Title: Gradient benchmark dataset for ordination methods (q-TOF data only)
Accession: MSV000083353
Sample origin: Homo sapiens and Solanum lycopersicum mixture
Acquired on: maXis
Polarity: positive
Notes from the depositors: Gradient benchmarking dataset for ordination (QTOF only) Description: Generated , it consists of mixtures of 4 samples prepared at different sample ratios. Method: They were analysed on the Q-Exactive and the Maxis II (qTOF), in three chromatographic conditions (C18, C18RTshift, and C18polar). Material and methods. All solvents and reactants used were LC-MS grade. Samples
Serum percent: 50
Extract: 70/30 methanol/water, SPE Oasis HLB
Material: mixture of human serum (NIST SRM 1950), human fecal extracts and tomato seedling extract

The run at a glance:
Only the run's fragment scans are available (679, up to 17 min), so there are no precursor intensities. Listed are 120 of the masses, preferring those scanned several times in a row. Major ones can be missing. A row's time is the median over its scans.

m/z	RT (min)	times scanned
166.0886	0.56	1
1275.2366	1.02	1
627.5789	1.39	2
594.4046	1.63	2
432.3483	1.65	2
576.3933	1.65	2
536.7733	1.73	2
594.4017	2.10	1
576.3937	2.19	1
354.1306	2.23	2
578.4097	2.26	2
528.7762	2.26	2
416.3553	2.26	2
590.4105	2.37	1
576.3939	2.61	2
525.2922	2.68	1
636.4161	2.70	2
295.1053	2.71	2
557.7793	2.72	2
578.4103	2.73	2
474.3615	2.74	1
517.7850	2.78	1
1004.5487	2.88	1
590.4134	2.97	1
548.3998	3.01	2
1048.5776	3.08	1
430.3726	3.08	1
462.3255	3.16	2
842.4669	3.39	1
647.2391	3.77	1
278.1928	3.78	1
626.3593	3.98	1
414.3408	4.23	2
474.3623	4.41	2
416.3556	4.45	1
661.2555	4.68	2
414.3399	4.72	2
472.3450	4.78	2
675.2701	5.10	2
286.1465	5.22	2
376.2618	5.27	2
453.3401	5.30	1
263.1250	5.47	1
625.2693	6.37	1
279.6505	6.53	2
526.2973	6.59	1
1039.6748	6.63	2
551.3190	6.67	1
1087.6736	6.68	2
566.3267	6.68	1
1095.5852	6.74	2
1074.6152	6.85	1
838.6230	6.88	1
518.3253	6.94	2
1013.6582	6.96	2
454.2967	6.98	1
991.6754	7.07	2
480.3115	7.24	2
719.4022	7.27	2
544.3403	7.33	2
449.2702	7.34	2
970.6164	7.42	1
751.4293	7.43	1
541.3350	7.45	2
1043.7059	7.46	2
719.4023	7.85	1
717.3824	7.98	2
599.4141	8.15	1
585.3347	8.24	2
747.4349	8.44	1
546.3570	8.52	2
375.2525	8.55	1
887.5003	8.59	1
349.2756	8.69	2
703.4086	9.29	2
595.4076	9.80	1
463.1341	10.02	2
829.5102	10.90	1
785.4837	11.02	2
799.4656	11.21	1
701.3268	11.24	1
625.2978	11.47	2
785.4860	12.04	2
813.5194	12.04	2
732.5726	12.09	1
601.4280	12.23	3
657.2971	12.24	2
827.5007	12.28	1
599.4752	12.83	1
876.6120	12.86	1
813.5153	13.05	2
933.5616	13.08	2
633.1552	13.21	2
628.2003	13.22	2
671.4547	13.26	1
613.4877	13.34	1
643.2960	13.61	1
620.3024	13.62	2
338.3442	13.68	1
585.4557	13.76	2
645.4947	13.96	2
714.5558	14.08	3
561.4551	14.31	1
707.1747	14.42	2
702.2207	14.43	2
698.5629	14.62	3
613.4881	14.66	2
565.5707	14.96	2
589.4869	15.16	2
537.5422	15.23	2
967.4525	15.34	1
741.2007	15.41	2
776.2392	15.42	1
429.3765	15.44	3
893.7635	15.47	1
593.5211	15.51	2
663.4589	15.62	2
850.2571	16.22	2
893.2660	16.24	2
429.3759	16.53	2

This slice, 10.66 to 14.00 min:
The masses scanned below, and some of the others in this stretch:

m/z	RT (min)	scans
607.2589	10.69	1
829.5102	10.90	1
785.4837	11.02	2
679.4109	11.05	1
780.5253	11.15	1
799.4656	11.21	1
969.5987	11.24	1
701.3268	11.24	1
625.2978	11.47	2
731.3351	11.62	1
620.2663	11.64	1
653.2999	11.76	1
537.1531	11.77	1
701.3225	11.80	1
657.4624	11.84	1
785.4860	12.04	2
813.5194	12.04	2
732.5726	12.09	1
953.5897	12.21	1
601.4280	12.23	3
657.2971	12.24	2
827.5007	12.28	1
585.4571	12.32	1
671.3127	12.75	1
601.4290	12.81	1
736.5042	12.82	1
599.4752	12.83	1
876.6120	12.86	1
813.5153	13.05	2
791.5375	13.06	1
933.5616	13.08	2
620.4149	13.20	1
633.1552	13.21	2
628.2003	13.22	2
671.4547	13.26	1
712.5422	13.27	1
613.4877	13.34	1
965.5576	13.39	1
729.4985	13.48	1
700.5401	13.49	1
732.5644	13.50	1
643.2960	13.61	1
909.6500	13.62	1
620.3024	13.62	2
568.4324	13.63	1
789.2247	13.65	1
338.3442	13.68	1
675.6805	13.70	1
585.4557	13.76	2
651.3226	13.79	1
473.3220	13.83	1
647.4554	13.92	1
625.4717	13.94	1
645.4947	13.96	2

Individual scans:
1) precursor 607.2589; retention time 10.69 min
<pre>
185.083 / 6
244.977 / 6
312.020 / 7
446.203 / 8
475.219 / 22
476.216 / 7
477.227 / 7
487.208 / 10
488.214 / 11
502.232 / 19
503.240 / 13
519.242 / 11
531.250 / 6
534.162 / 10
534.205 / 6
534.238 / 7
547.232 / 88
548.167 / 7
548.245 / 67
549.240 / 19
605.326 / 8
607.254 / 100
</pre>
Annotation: Ion formula probably C33H36N4NaO6+.
Peak assignments:
- 607.254 = C33H36N4NaO6+ (precursor)
- 548.245 = C33H32N4O4+•
- 547.232 = C31H32N4NaO4+
- 534.205 = C32H28N3O5+
- 519.242 = C32H31N4O3+
- 502.232 = C27H33N3NaO5+
- 488.214 = C26H31N3NaO5+
- 476.216 = C25H31N3NaO5+
- 185.083 = C10H9N4+

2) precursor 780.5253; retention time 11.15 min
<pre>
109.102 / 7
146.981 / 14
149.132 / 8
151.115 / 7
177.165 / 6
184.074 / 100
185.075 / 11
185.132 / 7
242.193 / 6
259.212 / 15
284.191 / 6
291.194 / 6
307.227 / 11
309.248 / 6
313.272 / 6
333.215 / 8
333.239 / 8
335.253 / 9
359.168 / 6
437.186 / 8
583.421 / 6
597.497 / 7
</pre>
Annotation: Ion formula probably C43H75NO9P+. Likely class: Glycerophospholipids.
Peak assignments:
- 307.227 = C19H31O3+
- 184.074 = C5H15NO4P+
- 177.165 = C13H21+
- 149.132 = C11H17+
- 146.981 = C3HNO6+•
- 109.102 = C8H13+

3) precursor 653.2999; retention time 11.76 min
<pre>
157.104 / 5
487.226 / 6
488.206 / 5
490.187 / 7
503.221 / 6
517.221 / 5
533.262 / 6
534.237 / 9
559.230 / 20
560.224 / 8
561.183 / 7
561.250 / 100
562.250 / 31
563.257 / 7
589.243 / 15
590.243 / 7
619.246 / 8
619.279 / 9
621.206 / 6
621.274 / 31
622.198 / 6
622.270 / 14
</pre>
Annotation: Ion C37H41N4O7+, likely [M+H]+ of C37H40N4O7; structure open. Likely class: Tetrapyrroles and derivatives. A better scan would help confirm this.
Chance of each structure for C37H40N4O7 [M+H]+:
- C=Cc1c2[nH]c(c1C)C=C1N=C(C(=C(O)C(=O)OC)C3=NC(=CC4=NC(=C2)C(C)=C4CC)C(C)=C3C(=O)OC)C(CCC(=O)OC)C1C: 0.11
- C=Cc1c(C)c2cc3nc(c4c5nc(cc6[nH]c(cc1[nH]2)c(C)c6CC)C(C)=C5C(=O)OC4(OC)C(=O)OC)C(CCC(=O)OC)C3C: 0.08
- C=CC1=C(C)C2=NC1=Cc1[nH]c(c(CC)c1C)C=C1N=C(C(C(=O)OC)=C1C)C(C(=O)OC)=C1N=C(C2=CO)C(C)C1CCC(=O)OC: 0.07
- not listed: 0.74
Peak assignments:
- 621.274 = C36H37N4O6+
- 589.243 = C35H33N4O5+
- 561.250 = C34H33N4O4+
- 490.187 = C28H28NO7+

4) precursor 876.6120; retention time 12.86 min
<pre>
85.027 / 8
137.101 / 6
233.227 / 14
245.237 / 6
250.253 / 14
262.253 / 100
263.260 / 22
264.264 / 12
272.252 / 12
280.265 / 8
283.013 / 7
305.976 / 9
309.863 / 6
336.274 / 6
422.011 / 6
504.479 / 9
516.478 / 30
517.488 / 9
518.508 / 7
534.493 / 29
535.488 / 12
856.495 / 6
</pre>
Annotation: A weak lead: Hex2Cer 34:2;O3, C46H85NO14, [M+H]+. A better scan would help confirm this.
Peak assignments:
- 516.478 = C34H62NO2+
- 504.479 = C33H62NO2+
- 336.274 = C17H38NO5+
- 280.265 = C18H34NO+
- 272.252 = C20H32+•
- 262.253 = C18H32N+
- 250.253 = C17H32N+
- 233.227 = C17H29+

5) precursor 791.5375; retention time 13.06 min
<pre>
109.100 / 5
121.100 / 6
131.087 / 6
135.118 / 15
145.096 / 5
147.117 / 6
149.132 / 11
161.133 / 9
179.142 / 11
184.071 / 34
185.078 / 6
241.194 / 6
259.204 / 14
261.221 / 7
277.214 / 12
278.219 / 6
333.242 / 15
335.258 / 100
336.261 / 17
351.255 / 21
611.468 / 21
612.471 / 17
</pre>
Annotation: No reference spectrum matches. Formula: undetermined. Precursor loses C6H12O6 to 611.468. By mass alone: 161.133 C12H17+, 149.132 C11H17+, 147.117 C11H15+, 135.118 C10H15+.

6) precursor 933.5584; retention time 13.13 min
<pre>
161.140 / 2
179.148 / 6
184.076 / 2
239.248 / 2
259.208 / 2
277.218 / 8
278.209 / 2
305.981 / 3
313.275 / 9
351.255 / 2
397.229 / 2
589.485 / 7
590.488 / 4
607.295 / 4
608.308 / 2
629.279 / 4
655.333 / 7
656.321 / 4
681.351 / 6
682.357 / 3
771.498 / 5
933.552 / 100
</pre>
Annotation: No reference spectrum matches. Formula: undetermined. Precursor loses C6H10O5 to 771.498. By mass alone: 161.140 C6H17N4O+.

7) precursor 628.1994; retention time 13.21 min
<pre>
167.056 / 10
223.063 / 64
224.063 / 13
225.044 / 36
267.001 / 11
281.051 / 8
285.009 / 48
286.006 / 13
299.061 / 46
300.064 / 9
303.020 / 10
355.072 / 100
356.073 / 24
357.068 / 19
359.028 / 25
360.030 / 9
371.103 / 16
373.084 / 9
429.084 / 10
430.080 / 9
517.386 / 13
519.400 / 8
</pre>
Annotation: Likely siloxane background ion.

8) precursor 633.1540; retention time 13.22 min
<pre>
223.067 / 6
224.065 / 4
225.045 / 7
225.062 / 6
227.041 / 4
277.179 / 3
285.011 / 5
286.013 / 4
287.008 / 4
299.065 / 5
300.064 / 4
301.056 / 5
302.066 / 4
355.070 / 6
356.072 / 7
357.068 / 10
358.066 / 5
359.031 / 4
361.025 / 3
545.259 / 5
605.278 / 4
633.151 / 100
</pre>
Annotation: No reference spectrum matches. Formula: undetermined.

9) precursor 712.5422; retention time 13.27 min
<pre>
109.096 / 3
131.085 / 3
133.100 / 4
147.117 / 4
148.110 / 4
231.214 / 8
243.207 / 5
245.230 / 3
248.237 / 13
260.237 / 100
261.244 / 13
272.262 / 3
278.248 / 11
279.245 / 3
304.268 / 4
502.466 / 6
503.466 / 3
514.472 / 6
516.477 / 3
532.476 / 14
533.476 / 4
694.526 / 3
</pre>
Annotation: Ion C40H74NO9+, likely [M+H]+ of C40H73NO9; structure open. Likely class: Sphingolipids.
Peak assignments:
- 532.476 = C34H62NO3+
- 278.248 = C18H32NO+
- 260.237 = C18H30N+
- 248.237 = C17H30N+
- 147.117 = C11H15+

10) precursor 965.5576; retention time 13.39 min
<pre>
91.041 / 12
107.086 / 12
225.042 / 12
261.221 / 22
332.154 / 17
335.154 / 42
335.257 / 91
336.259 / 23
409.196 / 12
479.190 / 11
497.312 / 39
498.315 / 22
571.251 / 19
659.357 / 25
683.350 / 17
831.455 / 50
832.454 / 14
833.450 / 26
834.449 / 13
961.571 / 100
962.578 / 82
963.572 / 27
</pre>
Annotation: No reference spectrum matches. Formula: undetermined. By mass alone: 107.086 C8H11+.

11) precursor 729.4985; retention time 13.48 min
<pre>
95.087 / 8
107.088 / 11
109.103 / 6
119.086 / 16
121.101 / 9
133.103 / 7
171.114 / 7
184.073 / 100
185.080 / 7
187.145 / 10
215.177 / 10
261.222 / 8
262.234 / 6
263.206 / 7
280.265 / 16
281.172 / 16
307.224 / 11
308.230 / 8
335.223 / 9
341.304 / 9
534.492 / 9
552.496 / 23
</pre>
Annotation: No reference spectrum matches. Formula: undetermined. By mass alone: 121.101 C9H13+, 119.086 C9H11+.

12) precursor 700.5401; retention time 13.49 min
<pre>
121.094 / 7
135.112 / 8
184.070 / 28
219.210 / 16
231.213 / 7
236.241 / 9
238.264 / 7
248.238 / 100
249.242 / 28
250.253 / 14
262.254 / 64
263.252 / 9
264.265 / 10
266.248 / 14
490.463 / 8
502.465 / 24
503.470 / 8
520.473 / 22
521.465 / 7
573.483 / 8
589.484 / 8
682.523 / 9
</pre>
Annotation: Ion C39H74NO9+, likely [M+H]+ of C39H73NO9; structure open. Likely class: Sphingolipids.
Peak assignments:
- 589.484 = C37H65O5+
- 520.473 = C33H62NO3+
- 502.465 = C33H60NO2+
- 490.463 = C32H60NO2+
- 266.248 = C17H32NO+
- 262.254 = C18H32N+
- 250.253 = C17H32N+
- 248.238 = C17H30N+

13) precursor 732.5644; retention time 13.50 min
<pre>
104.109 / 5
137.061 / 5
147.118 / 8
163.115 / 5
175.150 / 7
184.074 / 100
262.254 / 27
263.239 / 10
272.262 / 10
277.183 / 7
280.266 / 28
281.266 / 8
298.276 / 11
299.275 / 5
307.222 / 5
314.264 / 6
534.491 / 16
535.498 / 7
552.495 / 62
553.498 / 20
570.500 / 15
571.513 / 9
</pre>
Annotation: [M+H]+ of PC 32:1, C40H78NO8P (rule-based lipid annotation).
Peak assignments:
- 571.513 = C38H67O3+
- 570.500 = C34H69NO3P+
- 534.491 = C34H64NO3+
- 299.275 = C22H35+
- 298.276 = C18H36NO2+
- 263.239 = C18H31O+
- 262.254 = C18H32N+
- 184.074 = C5H15NO4P+
- 147.118 = C11H15+
- 137.061 = C8H9O2+

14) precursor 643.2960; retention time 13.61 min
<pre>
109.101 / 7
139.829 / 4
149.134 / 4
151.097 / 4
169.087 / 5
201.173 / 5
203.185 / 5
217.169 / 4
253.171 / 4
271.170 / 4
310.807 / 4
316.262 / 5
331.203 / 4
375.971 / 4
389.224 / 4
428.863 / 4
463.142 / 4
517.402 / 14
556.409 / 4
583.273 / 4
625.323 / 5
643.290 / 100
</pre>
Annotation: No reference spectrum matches. Formula: undetermined. By mass alone: 169.087 C9H13O3+, 109.101 C8H13+.

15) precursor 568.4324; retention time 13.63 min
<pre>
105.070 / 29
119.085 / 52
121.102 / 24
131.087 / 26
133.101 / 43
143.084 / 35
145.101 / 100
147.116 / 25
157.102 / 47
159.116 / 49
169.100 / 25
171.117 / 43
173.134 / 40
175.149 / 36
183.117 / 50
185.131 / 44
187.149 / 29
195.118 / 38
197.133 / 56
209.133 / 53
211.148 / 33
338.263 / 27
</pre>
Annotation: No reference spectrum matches. Formula: undetermined. By mass alone: 173.134 C13H17+, 171.117 C13H15+, 157.102 C12H13+, 145.101 C11H13+, 133.101 C10H13+, 131.087 C10H11+, 121.102 C9H13+, 119.085 C9H11+, 105.070 C8H9+.

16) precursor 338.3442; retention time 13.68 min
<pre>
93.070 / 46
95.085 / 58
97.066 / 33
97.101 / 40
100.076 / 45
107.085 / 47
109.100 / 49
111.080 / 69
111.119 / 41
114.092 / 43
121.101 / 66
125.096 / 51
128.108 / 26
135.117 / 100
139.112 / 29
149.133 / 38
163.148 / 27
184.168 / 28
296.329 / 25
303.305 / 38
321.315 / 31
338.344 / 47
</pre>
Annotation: A weak lead: FA 22:1 amide, C22H43NO, [M+H]+.
Peak assignments:
- 338.344 = C22H44NO+ (precursor)
- 321.315 = C22H41O+
- 303.305 = C22H39+
- 163.148 = C12H19+
- 149.133 = C11H17+
- 139.112 = C9H15O+
- 135.117 = C10H15+
- 128.108 = C7H14NO+
- 125.096 = C8H13O+
- 121.101 = C9H13+
- 114.092 = C6H12NO+
- 111.080 = C7H11O+
- 109.100 = C8H13+
- 107.085 = C8H11+
- 100.076 = C5H10NO+
- 97.101 = C7H13+
- 97.066 = C6H9O+
- 93.070 = C7H9+

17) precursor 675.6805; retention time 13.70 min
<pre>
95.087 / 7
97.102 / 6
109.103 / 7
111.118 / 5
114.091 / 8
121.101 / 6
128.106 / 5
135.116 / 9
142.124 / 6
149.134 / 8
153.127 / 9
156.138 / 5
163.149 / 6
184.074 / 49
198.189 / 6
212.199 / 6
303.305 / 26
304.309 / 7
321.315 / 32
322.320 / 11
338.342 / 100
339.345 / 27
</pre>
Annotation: Elutes with scan 16, and the two masses fit one molecule, C22H43NO, as [M+H]+ there and [2M+H]+ here. Going by this scan only: The ion at 338.342 would be the monomer if this is a proton-bound dimer. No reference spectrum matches. Formula: undetermined. By mass alone: 163.149 C12H19+, 142.124 C8H16NO+.

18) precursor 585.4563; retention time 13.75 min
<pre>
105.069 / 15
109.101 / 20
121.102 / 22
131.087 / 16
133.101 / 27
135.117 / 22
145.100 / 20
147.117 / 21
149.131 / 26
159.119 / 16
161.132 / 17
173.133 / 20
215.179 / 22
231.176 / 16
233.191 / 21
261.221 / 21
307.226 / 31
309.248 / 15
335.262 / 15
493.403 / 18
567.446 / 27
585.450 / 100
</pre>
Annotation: Ion formula probably C37H61O5+.
Peak assignments:
- 585.450 = C37H61O5+ (precursor)
- 307.226 = C19H31O3+
- 261.221 = C18H29O+
- 233.191 = C16H25O+
- 231.176 = C16H23O+
- 215.179 = C16H23+
- 173.133 = C13H17+
- 147.117 = C11H15+
- 135.117 = C10H15+
- 133.101 = C10H13+
- 121.102 = C9H13+
- 109.101 = C8H13+
- 105.069 = C8H9+

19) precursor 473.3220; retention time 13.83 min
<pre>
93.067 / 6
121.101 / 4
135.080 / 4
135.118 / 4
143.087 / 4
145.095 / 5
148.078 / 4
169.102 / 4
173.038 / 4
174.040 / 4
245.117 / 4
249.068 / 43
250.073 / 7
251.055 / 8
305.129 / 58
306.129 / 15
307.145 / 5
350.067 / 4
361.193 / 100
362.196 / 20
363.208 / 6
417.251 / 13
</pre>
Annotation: Ion C29H46O3P+, likely [M+H]+ of C29H45O3P; structure open. Likely class: Benzene and substituted derivatives.
Chance of each structure for C29H45O3P [M+H]+:
- CC(C)(C)c1ccc(OP(C)(=O)Oc2ccc(C(C)(C)C)cc2C(C)(C)C)c(C(C)(C)C)c1: 0.25
- bis(2,4-ditert-butylphenyl) methyl phosphite, COP(Oc1ccc(C(C)(C)C)cc1C(C)(C)C)Oc1ccc(C(C)(C)C)cc1C(C)(C)C: 0.14
- Cc1cc(C(C)(C)C)c(OP(O)Oc2ccc(C(C)(C)C)cc2C(C)(C)C)c(C(C)(C)C)c1: 0.11
- not listed: 0.50
Peak assignments:
- 363.208 = C21H32O3P+
- 361.193 = C21H30O3P+
- 305.129 = C17H22O3P+
- 249.068 = C13H14O3P+
- 169.102 = C13H13+
- 143.087 = C11H11+
- 135.118 = C10H15+
- 121.101 = C9H13+

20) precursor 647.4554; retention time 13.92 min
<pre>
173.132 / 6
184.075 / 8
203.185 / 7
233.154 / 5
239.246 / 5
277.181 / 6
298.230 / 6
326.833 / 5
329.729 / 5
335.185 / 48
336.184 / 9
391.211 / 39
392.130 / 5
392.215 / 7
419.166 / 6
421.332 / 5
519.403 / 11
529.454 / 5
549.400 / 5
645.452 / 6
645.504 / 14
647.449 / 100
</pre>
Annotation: Ion C36H64NaO8+, likely [M+Na]+ of C36H64O8; structure open. A better scan would help confirm this.
Peak assignments:
- 647.449 = C36H64NaO8+ (precursor)
- 519.403 = C30H56NaO5+
- 391.211 = C20H32NaO6+
- 298.230 = C21H30O+•
- 277.181 = C17H25O3+
- 233.154 = C15H21O2+

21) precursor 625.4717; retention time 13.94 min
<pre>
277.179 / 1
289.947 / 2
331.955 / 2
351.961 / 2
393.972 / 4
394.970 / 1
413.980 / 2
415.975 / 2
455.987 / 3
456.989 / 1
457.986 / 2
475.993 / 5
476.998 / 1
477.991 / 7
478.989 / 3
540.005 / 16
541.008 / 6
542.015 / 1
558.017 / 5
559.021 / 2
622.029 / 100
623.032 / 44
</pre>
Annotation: Elutes with scan 20, and the two masses fit one molecule, C36H64O8, as [M+Na]+ there and [M+H]+ here. The ion is then C36H65O8+.

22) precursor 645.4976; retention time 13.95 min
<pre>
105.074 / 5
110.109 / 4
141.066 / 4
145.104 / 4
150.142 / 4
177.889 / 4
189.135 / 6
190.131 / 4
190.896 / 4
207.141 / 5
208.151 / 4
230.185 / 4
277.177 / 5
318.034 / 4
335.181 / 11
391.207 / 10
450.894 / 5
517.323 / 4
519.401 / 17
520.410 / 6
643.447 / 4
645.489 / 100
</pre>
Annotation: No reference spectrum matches. Formula: undetermined. By mass alone: 141.066 C6H9N2O2+.

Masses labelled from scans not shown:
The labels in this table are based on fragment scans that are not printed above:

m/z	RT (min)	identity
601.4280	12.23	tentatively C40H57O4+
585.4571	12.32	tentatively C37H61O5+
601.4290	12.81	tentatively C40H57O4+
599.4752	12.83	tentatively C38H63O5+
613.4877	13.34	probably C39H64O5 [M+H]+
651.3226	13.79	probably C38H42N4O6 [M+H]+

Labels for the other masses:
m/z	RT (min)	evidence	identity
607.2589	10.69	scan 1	tentatively C33H36N4NaO6+
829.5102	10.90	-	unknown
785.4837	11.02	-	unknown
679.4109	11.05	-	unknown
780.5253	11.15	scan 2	tentatively C43H75NO9P+
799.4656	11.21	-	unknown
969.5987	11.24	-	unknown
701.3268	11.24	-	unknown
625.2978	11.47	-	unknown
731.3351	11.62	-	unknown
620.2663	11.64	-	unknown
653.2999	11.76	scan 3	probably C37H40N4O7 [M+H]+
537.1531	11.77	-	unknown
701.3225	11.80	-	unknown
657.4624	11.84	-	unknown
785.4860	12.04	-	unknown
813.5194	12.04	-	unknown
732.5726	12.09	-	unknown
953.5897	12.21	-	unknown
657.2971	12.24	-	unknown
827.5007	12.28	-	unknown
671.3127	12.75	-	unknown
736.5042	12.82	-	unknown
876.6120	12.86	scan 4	tentatively Hex2Cer 34:2;O3, C46H85NO14 [M+H]+
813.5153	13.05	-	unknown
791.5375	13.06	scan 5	unknown
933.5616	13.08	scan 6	unknown
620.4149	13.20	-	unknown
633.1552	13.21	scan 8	unknown
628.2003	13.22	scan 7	probably a siloxane background ion
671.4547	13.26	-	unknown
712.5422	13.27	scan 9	probably C40H73NO9 [M+H]+
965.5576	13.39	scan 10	unknown
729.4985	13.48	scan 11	unknown
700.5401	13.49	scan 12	probably C39H73NO9 [M+H]+
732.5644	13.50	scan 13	PC 32:1, C40H78NO8P [M+H]+
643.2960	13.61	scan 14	unknown
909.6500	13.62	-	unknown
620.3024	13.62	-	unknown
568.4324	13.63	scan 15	unknown
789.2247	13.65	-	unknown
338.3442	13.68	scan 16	tentatively FA 22:1 amide, C22H43NO [M+H]+, usually a lab contaminant
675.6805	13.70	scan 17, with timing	probably [2M+H]+ of the molecule that gives 338.3442 (tentatively FA 22:1 amide), usually a lab contaminant
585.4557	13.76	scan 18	tentatively C37H61O5+
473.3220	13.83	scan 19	probably C29H45O3P [M+H]+
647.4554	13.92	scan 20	probably C36H64O8 [M+Na]+
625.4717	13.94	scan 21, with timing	probably [M+H]+ of the molecule that gives 647.4554 (C36H64O8)
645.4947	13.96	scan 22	unknown

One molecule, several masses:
- At 13.68 min, 2 masses probably come from one molecule, tentatively FA 22:1 amide (C22H43NO), usually a lab contaminant: 338.3442 [M+H]+ and 675.6805 [2M+H]+.
- At 13.92 min, 2 masses probably come from one molecule, C36H64O8: 647.4554 [M+Na]+ and 625.4717 [M+H]+.